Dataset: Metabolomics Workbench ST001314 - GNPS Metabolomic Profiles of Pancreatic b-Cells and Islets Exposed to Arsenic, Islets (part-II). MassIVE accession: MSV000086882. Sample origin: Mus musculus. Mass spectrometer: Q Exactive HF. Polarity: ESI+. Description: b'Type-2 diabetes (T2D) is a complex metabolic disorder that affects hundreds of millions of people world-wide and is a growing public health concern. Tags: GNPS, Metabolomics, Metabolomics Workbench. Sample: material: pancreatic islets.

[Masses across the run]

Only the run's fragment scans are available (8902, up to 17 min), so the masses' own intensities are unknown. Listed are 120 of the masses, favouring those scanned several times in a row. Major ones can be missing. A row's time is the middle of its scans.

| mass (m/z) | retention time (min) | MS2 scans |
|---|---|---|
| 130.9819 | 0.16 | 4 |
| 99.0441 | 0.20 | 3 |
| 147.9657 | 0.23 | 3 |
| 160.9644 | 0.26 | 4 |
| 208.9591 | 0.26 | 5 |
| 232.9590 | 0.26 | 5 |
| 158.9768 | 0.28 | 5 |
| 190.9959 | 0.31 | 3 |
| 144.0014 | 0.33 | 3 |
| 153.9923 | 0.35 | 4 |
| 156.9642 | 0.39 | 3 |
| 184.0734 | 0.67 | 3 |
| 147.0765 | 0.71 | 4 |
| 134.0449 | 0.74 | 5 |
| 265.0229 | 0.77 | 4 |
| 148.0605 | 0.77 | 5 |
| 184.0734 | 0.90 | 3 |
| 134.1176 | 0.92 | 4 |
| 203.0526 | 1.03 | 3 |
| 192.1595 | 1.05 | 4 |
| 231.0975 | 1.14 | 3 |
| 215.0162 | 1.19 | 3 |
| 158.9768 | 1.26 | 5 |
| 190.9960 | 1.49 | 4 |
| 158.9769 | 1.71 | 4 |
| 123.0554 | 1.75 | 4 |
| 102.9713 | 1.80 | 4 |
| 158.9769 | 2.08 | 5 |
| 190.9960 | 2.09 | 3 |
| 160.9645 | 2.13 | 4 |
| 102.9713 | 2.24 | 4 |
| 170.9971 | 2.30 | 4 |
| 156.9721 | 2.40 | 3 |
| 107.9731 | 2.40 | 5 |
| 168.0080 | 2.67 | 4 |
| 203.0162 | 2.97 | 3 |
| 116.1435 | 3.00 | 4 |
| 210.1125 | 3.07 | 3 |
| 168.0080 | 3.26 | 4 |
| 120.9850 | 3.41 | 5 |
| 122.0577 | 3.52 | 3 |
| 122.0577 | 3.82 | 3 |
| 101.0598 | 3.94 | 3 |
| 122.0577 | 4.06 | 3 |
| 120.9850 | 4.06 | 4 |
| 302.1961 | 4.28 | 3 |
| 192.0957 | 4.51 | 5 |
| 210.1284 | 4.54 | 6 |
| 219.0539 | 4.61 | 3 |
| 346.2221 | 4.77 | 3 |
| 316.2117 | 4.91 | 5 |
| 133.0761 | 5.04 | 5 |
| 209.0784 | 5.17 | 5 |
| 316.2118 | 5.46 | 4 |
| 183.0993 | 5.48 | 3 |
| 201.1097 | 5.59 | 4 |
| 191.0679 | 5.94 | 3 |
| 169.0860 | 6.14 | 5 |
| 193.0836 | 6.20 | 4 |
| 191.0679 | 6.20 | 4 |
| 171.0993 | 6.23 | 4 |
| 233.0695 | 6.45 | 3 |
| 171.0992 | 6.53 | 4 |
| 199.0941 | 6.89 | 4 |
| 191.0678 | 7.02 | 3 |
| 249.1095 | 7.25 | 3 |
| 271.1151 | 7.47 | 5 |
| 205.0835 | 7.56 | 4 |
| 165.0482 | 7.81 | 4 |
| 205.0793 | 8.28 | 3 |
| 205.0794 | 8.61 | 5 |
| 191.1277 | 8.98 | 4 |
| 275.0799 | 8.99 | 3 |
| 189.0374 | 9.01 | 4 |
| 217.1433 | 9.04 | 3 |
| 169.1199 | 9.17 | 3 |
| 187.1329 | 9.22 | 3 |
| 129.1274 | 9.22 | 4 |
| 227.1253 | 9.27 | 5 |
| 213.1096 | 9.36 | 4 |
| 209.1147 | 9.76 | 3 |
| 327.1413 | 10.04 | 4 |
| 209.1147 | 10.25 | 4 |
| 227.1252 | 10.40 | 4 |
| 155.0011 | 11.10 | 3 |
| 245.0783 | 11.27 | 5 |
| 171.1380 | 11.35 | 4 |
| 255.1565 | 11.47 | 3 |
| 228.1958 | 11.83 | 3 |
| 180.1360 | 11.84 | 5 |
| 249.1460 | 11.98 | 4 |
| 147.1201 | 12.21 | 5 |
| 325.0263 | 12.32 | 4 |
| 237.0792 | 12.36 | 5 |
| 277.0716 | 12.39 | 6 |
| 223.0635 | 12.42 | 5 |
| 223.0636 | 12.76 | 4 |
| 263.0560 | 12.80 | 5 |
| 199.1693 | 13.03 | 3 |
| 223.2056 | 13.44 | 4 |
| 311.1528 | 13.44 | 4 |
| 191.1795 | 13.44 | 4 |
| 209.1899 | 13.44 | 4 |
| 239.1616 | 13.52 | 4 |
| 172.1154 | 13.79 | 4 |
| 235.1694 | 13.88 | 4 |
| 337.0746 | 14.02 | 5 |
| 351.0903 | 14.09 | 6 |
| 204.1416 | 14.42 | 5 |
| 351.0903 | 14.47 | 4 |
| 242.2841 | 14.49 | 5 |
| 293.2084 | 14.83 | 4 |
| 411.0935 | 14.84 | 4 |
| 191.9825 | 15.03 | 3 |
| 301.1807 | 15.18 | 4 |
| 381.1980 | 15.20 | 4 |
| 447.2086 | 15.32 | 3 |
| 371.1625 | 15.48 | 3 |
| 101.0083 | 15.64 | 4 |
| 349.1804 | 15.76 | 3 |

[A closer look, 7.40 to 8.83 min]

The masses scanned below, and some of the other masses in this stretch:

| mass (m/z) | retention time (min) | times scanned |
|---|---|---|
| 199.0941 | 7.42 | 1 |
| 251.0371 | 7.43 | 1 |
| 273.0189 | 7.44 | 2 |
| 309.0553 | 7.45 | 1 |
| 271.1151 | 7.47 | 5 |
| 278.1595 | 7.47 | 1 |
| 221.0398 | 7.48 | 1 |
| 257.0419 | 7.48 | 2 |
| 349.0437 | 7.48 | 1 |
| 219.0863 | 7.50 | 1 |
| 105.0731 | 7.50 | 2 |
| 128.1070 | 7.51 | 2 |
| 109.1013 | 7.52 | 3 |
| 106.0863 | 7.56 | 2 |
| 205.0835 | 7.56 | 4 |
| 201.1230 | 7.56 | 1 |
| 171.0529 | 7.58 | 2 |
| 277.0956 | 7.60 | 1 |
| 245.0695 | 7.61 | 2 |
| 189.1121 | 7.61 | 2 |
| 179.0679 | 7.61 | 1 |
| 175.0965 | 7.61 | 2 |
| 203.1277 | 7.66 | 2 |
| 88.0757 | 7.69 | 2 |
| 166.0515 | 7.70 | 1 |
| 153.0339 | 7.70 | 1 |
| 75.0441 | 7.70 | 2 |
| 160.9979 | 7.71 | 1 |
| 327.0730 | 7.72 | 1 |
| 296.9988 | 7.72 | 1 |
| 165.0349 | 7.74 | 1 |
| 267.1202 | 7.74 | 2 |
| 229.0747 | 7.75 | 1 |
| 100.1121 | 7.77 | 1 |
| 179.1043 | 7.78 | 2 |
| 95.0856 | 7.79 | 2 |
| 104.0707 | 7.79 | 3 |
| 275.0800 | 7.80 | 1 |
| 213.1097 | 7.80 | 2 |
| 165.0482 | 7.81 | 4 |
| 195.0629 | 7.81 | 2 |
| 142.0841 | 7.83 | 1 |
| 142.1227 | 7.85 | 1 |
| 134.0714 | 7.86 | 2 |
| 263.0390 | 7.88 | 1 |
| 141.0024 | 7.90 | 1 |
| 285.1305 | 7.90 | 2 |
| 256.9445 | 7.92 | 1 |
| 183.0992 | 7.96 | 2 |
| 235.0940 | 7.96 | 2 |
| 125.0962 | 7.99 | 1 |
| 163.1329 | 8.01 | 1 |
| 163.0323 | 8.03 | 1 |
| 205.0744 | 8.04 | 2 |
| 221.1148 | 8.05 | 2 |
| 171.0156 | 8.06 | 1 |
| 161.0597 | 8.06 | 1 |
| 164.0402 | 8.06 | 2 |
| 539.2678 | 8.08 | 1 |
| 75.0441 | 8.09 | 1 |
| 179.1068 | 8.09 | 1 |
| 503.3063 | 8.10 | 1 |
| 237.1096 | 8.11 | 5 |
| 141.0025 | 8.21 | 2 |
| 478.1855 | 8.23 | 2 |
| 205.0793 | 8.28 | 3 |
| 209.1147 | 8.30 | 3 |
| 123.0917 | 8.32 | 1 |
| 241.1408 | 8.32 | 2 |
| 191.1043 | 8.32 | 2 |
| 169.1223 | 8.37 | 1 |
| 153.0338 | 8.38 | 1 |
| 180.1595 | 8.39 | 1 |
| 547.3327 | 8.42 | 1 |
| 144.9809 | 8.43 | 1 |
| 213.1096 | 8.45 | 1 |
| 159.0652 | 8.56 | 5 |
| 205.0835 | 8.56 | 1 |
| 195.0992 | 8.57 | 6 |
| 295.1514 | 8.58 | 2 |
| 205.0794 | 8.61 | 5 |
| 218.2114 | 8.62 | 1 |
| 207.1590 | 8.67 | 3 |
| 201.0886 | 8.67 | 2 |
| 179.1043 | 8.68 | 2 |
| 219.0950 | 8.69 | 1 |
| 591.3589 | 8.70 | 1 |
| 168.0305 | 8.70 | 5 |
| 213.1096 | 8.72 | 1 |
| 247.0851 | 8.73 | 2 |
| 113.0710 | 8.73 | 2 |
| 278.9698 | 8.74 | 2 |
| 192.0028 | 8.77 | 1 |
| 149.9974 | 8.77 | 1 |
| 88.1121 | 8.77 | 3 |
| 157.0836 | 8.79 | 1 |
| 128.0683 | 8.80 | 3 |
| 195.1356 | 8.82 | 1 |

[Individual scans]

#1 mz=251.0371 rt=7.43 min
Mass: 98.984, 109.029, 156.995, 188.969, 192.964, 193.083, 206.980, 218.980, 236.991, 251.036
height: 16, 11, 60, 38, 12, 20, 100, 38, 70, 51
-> Composition C12H11O4S+; not identified further. Much of the strong signal is not assigned to this ion.

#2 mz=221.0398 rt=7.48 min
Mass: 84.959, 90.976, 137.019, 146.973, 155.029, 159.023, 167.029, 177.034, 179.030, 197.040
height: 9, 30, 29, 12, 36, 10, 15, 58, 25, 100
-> Mass differences fit C2H2O to 179.030. No formula scored well. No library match.

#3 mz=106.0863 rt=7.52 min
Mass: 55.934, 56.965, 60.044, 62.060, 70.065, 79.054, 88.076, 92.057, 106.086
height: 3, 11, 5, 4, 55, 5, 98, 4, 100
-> C4H11NO2, seen as [M+H]+; assigned to Diethanolamine, OCCNCCO.
Structure candidates for C4H11NO2 [M+H]+, most likely first:
  Diethanolamine, OCCNCCO: 0.91
  not listed: 0.09
Annotated peaks:
  m/z 106.086 precursor
  m/z 88.076 C4H10NO+ (H2O lost)
  m/z 70.065 C4H8N+ (2 H2O lost)
  m/z 60.044 C2H6NO+ (C2H6O lost)

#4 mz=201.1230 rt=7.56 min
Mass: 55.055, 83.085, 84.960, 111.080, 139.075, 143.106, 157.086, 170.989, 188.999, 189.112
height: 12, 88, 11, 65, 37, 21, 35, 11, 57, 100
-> No formula scored well. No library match.

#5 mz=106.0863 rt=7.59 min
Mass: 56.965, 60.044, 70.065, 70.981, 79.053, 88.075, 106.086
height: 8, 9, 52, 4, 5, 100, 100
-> C4H11NO2, seen as [M+H]+; assigned to Diethanolamine, OCCNCCO. Likely class: Organonitrogen compounds.
Structure candidates for C4H11NO2 [M+H]+, most likely first:
  Diethanolamine, OCCNCCO: 0.91
  not listed: 0.09
Annotated peaks:
  m/z 106.086 precursor
  m/z 88.075 C4H10NO+ (H2O lost)
  m/z 70.065 C4H8N+ (2 H2O lost)
  m/z 60.044 C2H6NO+ (C2H6O lost)

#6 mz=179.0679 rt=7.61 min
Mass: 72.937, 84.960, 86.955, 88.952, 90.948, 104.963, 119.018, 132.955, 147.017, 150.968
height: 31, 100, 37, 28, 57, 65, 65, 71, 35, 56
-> No formula scored well. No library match.

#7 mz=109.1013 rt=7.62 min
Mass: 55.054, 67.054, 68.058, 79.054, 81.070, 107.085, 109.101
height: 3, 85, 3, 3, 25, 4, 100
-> Composition C8H13+; not identified further.
Annotated peaks:
  m/z 109.101 precursor
  m/z 81.070 C6H9+ (C2H4 lost)
  m/z 67.054 C5H7+ (C3H6 lost)

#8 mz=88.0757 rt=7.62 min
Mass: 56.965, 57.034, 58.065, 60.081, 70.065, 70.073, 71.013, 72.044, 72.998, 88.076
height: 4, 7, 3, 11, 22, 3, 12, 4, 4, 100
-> Likely formula C4H9NO ([M+H]+, ion C4H10NO+).
Structure candidates for C4H9NO [M+H]+, most likely first:
  Dimethylacetamide, CC(=O)N(C)C: 0.31
  Isobutyramide, CC(C)C(N)=O: 0.06
  not listed: 0.63
Annotated peaks:
  m/z 88.076 precursor
  m/z 72.044 C3H6NO+ (CH4 lost)
  m/z 70.065 C4H8N+ (H2O lost)
  m/z 60.081 C3H10N+ (CO lost)
  m/z 58.065 C3H8N+ (CH2O lost)
  m/z 57.034 C3H5O+ (CH5N lost)

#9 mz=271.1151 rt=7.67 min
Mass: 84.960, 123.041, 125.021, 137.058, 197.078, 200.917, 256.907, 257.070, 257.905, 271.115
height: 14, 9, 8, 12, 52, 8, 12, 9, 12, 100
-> Composition C11H20NaO6+; not identified further. Another ion of the same compound would help confirm this.
Annotated peaks:
  m/z 271.115 precursor
  m/z 197.078 C8H14NaO4+ (C3H6O2 lost)
  m/z 137.058 C6H10NaO2+
  m/z 125.021 C4H6NaO3+
  m/z 123.041 C5H8NaO2+

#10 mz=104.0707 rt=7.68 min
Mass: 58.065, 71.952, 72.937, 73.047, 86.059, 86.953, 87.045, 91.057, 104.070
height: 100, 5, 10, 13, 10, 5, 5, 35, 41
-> Likely formula C4H9NO2 ([M+H]+, ion C4H10NO2+). Likely class: Carboxylic acids and derivatives.
Structure candidates for C4H9NO2 [M+H]+, most likely first:
  2-aminobutyric acid, CCC(N)C(=O)O: 0.22
  Dimethylglycine, CN(C)CC(=O)O: 0.06
  2-hydroxy-N,N-dimethylacetamide, CN(C)C(=O)CO: 0.04
  not listed: 0.68
Annotated peaks:
  m/z 104.070 precursor
  m/z 87.045 C4H7O2+ (NH3 lost)
  m/z 86.059 C4H8NO+ (H2O lost)
  m/z 58.065 C3H8N+ (CH2O2 lost)

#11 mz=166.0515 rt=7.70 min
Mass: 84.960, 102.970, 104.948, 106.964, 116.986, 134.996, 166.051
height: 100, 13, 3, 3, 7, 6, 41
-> Reads as calcium adduct ion (CaC2H12N3O3+).

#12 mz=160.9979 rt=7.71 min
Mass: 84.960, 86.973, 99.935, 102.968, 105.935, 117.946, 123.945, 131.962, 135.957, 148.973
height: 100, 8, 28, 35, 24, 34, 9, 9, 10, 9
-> Reads as inorganic or metal-containing ion.

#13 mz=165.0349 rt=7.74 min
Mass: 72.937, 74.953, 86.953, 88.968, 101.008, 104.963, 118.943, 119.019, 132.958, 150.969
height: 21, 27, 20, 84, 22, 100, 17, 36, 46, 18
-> Reads as inorganic or metal-containing ion.

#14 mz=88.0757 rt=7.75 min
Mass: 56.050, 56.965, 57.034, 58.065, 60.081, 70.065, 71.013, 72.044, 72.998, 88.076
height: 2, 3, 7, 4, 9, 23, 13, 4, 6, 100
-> Likely formula C4H9NO ([M+H]+, ion C4H10NO+).
Structure candidates for C4H9NO [M+H]+, most likely first:
  Dimethylacetamide, CC(=O)N(C)C: 0.31
  Isobutyramide, CC(C)C(N)=O: 0.06
  not listed: 0.63
Annotated peaks:
  m/z 88.076 precursor
  m/z 72.044 C3H6NO+ (CH4 lost)
  m/z 70.065 C4H8N+ (H2O lost)
  m/z 60.081 C3H10N+ (CO lost)
  m/z 58.065 C3H8N+ (CH2O lost)
  m/z 57.034 C3H5O+ (CH5N lost)
  m/z 56.050 C3H6N+ (CH4O lost)

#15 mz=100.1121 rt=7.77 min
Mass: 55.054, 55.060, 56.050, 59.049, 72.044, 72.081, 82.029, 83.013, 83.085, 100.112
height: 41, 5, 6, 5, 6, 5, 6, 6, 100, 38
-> Composition C6H14N+; not identified further. Likely class: Organonitrogen compounds.
Annotated peaks:
  m/z 100.112 precursor
  m/z 83.085 C6H11+ (NH3 lost)
  m/z 72.081 C4H10N+ (C2H4 lost)
  m/z 56.050 C3H6N+ (C3H8 lost)
  m/z 55.054 C4H7+ (C2H7N lost)

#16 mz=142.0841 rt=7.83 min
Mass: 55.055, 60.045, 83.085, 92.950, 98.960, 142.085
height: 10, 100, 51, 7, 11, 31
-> No formula scored well. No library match.

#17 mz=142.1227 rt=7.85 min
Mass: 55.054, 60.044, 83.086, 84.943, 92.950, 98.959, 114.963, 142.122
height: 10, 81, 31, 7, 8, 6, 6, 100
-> Likely formula C8H15NO ([M+H]+, ion C8H16NO+).
Structure candidates for C8H15NO [M+H]+, most likely first:
  N-Cyclohexylacetamide, CC(=O)NC1CCCCC1: 0.47
  not listed: 0.53
Annotated peaks:
  m/z 142.122 precursor
  m/z 83.086 C6H11+ (C2H5NO lost)
  m/z 60.044 C2H6NO+ (C6H10 lost)
  m/z 55.054 C4H7+ (C4H9NO lost)

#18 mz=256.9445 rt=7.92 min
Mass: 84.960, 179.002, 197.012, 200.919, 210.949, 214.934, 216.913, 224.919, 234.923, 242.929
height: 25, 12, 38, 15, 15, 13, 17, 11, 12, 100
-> Reads as inorganic or metal-containing ion.

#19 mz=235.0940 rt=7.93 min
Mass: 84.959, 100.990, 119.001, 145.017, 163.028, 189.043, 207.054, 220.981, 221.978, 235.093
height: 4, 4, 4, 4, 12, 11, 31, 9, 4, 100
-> Best ion formula, uncertain: C11H16NaO4+. This spectrum alone may not be enough to confirm it.

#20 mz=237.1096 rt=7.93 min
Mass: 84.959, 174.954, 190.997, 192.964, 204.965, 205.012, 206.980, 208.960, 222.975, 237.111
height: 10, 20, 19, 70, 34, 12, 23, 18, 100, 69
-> Reads as inorganic or metal-containing ion.

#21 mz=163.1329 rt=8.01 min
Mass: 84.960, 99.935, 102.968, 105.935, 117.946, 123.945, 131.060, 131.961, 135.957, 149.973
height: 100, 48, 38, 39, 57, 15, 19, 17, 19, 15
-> Reads as inorganic or metal-containing ion.

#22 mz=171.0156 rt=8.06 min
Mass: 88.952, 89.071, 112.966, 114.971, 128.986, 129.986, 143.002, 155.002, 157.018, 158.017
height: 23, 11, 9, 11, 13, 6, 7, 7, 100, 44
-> No formula scored well. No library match.

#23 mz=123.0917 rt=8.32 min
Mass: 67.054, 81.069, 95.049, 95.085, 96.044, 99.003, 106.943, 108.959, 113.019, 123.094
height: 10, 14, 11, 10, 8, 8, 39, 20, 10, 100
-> No formula scored well. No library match.

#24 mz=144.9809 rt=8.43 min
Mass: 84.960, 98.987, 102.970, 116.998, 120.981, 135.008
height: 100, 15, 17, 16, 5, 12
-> Reads as inorganic or metal-containing ion.

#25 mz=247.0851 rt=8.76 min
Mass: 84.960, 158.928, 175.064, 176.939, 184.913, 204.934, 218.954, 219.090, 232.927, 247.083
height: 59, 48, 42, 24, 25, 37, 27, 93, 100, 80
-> Reads as calcium adduct ion (CaC9H19O5+). A better scan would help confirm this.

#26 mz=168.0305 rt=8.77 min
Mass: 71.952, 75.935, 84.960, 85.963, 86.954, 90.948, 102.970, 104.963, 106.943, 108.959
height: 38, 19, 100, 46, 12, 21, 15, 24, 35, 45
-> Reads as inorganic or metal-containing ion.

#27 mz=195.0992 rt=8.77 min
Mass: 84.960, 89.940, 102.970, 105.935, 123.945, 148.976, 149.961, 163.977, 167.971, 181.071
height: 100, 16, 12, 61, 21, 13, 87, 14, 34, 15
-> Reads as inorganic or metal-containing ion.

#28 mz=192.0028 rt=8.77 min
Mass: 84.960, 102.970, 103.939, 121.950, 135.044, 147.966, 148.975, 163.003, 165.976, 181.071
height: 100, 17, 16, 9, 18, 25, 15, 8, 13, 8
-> Reads as inorganic or metal-containing ion.

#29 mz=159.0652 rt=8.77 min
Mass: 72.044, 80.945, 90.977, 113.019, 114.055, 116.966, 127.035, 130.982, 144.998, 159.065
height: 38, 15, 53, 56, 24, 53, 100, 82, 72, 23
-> Best ion formula, uncertain: C7H11O4+. May be an in-source fragment. Much of the strong signal is not assigned to this ion.

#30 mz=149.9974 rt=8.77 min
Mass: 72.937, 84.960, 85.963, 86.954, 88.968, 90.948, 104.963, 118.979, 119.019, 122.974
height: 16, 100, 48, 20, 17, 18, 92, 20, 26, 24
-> Reads as inorganic or metal-containing ion.

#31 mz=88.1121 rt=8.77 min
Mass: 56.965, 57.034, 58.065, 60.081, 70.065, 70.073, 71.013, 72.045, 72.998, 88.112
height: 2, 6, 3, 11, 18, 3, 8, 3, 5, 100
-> Likely formula C5H13N ([M+H]+, ion C5H14N+).

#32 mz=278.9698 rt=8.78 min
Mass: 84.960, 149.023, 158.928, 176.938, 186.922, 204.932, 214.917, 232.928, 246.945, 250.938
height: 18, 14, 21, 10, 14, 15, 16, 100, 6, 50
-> Reads as inorganic or metal-containing ion.

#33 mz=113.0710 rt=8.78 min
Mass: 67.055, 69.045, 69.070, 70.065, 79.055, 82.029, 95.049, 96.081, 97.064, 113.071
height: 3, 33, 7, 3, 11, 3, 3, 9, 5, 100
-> Likely formula C5H8N2O ([M+H]+, ion C5H9N2O+).
Structure candidates for C5H8N2O [M+H]+, most likely first:
  OCCn1ccnc1: 0.32
  morpholine-4-carbonitrile, N#CN1CCOCC1: 0.04
  not listed: 0.64
Annotated peaks:
  m/z 113.071 precursor
  m/z 82.029 C4H4NO+ (CH5N lost)
  m/z 70.065 C4H8N+ (HNCO lost)
  m/z 69.045 C3H5N2+ (C2H4O lost)

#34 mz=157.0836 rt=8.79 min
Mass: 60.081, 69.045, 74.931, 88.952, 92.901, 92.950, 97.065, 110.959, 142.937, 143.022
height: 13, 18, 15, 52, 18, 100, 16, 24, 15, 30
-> Best ion formula, uncertain: C6H14NaO3+. This spectrum alone may not be enough to confirm it.

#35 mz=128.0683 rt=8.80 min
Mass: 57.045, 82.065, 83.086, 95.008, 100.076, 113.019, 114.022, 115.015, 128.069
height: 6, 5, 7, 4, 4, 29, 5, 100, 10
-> Composition C4H11NNaO2+; not identified further. Another ion of the same compound would help confirm this. Much of the strong signal is not assigned to this ion.

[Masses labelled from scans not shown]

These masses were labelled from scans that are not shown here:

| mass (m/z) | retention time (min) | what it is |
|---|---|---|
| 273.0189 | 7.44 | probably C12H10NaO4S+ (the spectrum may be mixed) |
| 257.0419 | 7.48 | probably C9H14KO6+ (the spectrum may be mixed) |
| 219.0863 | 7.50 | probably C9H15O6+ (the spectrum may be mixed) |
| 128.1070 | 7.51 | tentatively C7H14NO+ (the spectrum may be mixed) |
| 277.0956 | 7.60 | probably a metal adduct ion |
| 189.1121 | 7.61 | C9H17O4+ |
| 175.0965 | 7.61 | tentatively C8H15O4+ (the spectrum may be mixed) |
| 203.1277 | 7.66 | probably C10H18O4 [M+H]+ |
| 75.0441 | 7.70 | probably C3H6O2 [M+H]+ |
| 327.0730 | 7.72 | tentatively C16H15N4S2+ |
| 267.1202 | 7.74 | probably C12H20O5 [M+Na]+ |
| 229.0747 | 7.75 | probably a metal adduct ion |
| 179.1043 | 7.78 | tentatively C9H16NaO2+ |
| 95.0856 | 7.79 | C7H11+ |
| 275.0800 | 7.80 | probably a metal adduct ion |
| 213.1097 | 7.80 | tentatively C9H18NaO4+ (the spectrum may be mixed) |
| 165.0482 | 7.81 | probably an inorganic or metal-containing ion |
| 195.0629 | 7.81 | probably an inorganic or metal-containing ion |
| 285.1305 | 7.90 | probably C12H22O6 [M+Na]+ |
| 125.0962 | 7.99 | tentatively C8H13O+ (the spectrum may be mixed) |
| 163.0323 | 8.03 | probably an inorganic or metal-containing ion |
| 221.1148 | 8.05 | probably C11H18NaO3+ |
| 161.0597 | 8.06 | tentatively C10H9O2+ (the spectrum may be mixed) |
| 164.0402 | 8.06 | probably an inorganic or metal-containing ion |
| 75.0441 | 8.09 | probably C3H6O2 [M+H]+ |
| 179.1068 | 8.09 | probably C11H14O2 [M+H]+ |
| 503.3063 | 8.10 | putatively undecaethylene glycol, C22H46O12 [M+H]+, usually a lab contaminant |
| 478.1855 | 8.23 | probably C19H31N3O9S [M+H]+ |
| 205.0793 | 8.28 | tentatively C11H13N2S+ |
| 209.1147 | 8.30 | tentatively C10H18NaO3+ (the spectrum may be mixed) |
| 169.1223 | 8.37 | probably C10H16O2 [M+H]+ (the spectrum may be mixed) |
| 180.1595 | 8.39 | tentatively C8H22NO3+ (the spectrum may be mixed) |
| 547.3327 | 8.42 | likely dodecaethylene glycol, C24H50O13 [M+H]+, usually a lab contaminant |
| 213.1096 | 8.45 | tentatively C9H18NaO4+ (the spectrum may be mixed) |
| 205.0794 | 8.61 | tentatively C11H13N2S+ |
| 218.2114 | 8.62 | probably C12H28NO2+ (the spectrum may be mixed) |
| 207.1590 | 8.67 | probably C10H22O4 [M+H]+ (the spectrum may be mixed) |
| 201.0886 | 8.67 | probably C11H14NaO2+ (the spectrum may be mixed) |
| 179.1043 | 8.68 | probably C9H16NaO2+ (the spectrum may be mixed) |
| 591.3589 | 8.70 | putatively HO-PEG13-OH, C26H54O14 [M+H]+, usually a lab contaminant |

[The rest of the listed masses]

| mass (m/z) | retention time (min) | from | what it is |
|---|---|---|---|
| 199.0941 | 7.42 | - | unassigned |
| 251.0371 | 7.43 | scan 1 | probably C12H11O4S+ (the spectrum may be mixed) |
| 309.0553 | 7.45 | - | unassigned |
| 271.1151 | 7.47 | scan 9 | probably C11H20NaO6+ |
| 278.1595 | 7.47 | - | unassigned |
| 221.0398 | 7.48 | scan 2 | unassigned |
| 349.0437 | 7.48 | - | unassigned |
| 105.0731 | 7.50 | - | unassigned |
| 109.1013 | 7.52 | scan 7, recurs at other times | C8H13+ (perhaps background, or a peak's tail) |
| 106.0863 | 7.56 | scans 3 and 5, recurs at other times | Diethanolamine, C4H11NO2 [M+H]+, usually a lab contaminant (perhaps background, or a peak's tail) |
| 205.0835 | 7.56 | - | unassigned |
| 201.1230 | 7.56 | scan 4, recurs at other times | unassigned (perhaps background, or a peak's tail) |
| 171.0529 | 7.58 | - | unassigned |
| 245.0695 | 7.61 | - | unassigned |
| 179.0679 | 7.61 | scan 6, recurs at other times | unassigned (perhaps background, or a peak's tail) |
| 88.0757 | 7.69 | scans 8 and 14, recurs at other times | probably C4H9NO [M+H]+ (perhaps background, or a peak's tail) |
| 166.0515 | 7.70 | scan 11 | probably a calcium adduct ion |
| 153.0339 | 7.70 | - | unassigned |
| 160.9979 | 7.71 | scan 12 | probably an inorganic or metal-containing ion |
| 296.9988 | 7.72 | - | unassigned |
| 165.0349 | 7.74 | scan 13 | probably an inorganic or metal-containing ion |
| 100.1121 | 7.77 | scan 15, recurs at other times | C6H14N+ (perhaps background, or a peak's tail) |
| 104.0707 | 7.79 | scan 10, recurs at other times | probably C4H9NO2 [M+H]+ (perhaps background, or a peak's tail) |
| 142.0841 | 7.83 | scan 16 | unassigned |
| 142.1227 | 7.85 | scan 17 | probably C8H15NO [M+H]+ |
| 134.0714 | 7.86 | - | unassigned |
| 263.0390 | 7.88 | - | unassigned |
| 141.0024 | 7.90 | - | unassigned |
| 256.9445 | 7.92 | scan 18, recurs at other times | probably an inorganic or metal-containing ion (perhaps background, or a peak's tail) |
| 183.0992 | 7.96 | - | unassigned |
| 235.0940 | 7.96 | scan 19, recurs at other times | tentatively C11H16NaO4+ (perhaps background, or a peak's tail) |
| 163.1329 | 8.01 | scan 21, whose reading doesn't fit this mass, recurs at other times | unassigned (perhaps background, or a peak's tail) |
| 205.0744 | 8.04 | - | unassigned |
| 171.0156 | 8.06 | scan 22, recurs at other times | unassigned (perhaps background, or a peak's tail) |
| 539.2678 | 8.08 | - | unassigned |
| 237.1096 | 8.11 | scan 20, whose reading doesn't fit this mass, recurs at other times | unassigned (perhaps background, or a peak's tail) |
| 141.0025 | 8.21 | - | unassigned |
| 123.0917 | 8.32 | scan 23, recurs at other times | unassigned (perhaps background, or a peak's tail) |
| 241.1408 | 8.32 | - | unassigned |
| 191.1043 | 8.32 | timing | probably [M+Na]+ of the molecule that gives 169.1223 (C10H16O2) |
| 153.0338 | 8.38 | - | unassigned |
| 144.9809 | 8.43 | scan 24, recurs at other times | probably an inorganic or metal-containing ion (perhaps background, or a peak's tail) |
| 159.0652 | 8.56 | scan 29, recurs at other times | tentatively C7H11O4+ (the spectrum may be mixed) (perhaps background, or a peak's tail) |
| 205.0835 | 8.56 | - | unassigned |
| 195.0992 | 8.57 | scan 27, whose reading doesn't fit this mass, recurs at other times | unassigned (perhaps background, or a peak's tail) |
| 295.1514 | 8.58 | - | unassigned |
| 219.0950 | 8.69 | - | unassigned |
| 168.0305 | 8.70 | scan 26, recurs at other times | probably an inorganic or metal-containing ion (perhaps background, or a peak's tail) |
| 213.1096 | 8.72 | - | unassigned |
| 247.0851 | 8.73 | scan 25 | probably a calcium adduct ion |
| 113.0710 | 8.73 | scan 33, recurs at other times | probably C5H8N2O [M+H]+ (perhaps background, or a peak's tail) |
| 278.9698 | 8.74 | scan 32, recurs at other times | probably an inorganic or metal-containing ion (perhaps background, or a peak's tail) |
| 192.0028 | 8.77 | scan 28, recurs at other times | probably an inorganic or metal-containing ion (perhaps background, or a peak's tail) |
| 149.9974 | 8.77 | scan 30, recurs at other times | probably an inorganic or metal-containing ion (perhaps background, or a peak's tail) |
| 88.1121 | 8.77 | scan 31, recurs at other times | probably C5H13N [M+H]+ (perhaps background, or a peak's tail) |
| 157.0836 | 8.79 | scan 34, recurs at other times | tentatively C6H14NaO3+ (perhaps background, or a peak's tail) |
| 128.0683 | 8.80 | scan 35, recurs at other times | probably C4H11NNaO2+ (the spectrum may be mixed) (perhaps background, or a peak's tail) |
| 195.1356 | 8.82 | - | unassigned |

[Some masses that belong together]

- At 8.37 min, 2 masses probably come from one molecule, C10H16O2: 169.1223 [M+H]+ and 191.1043 [M+Na]+.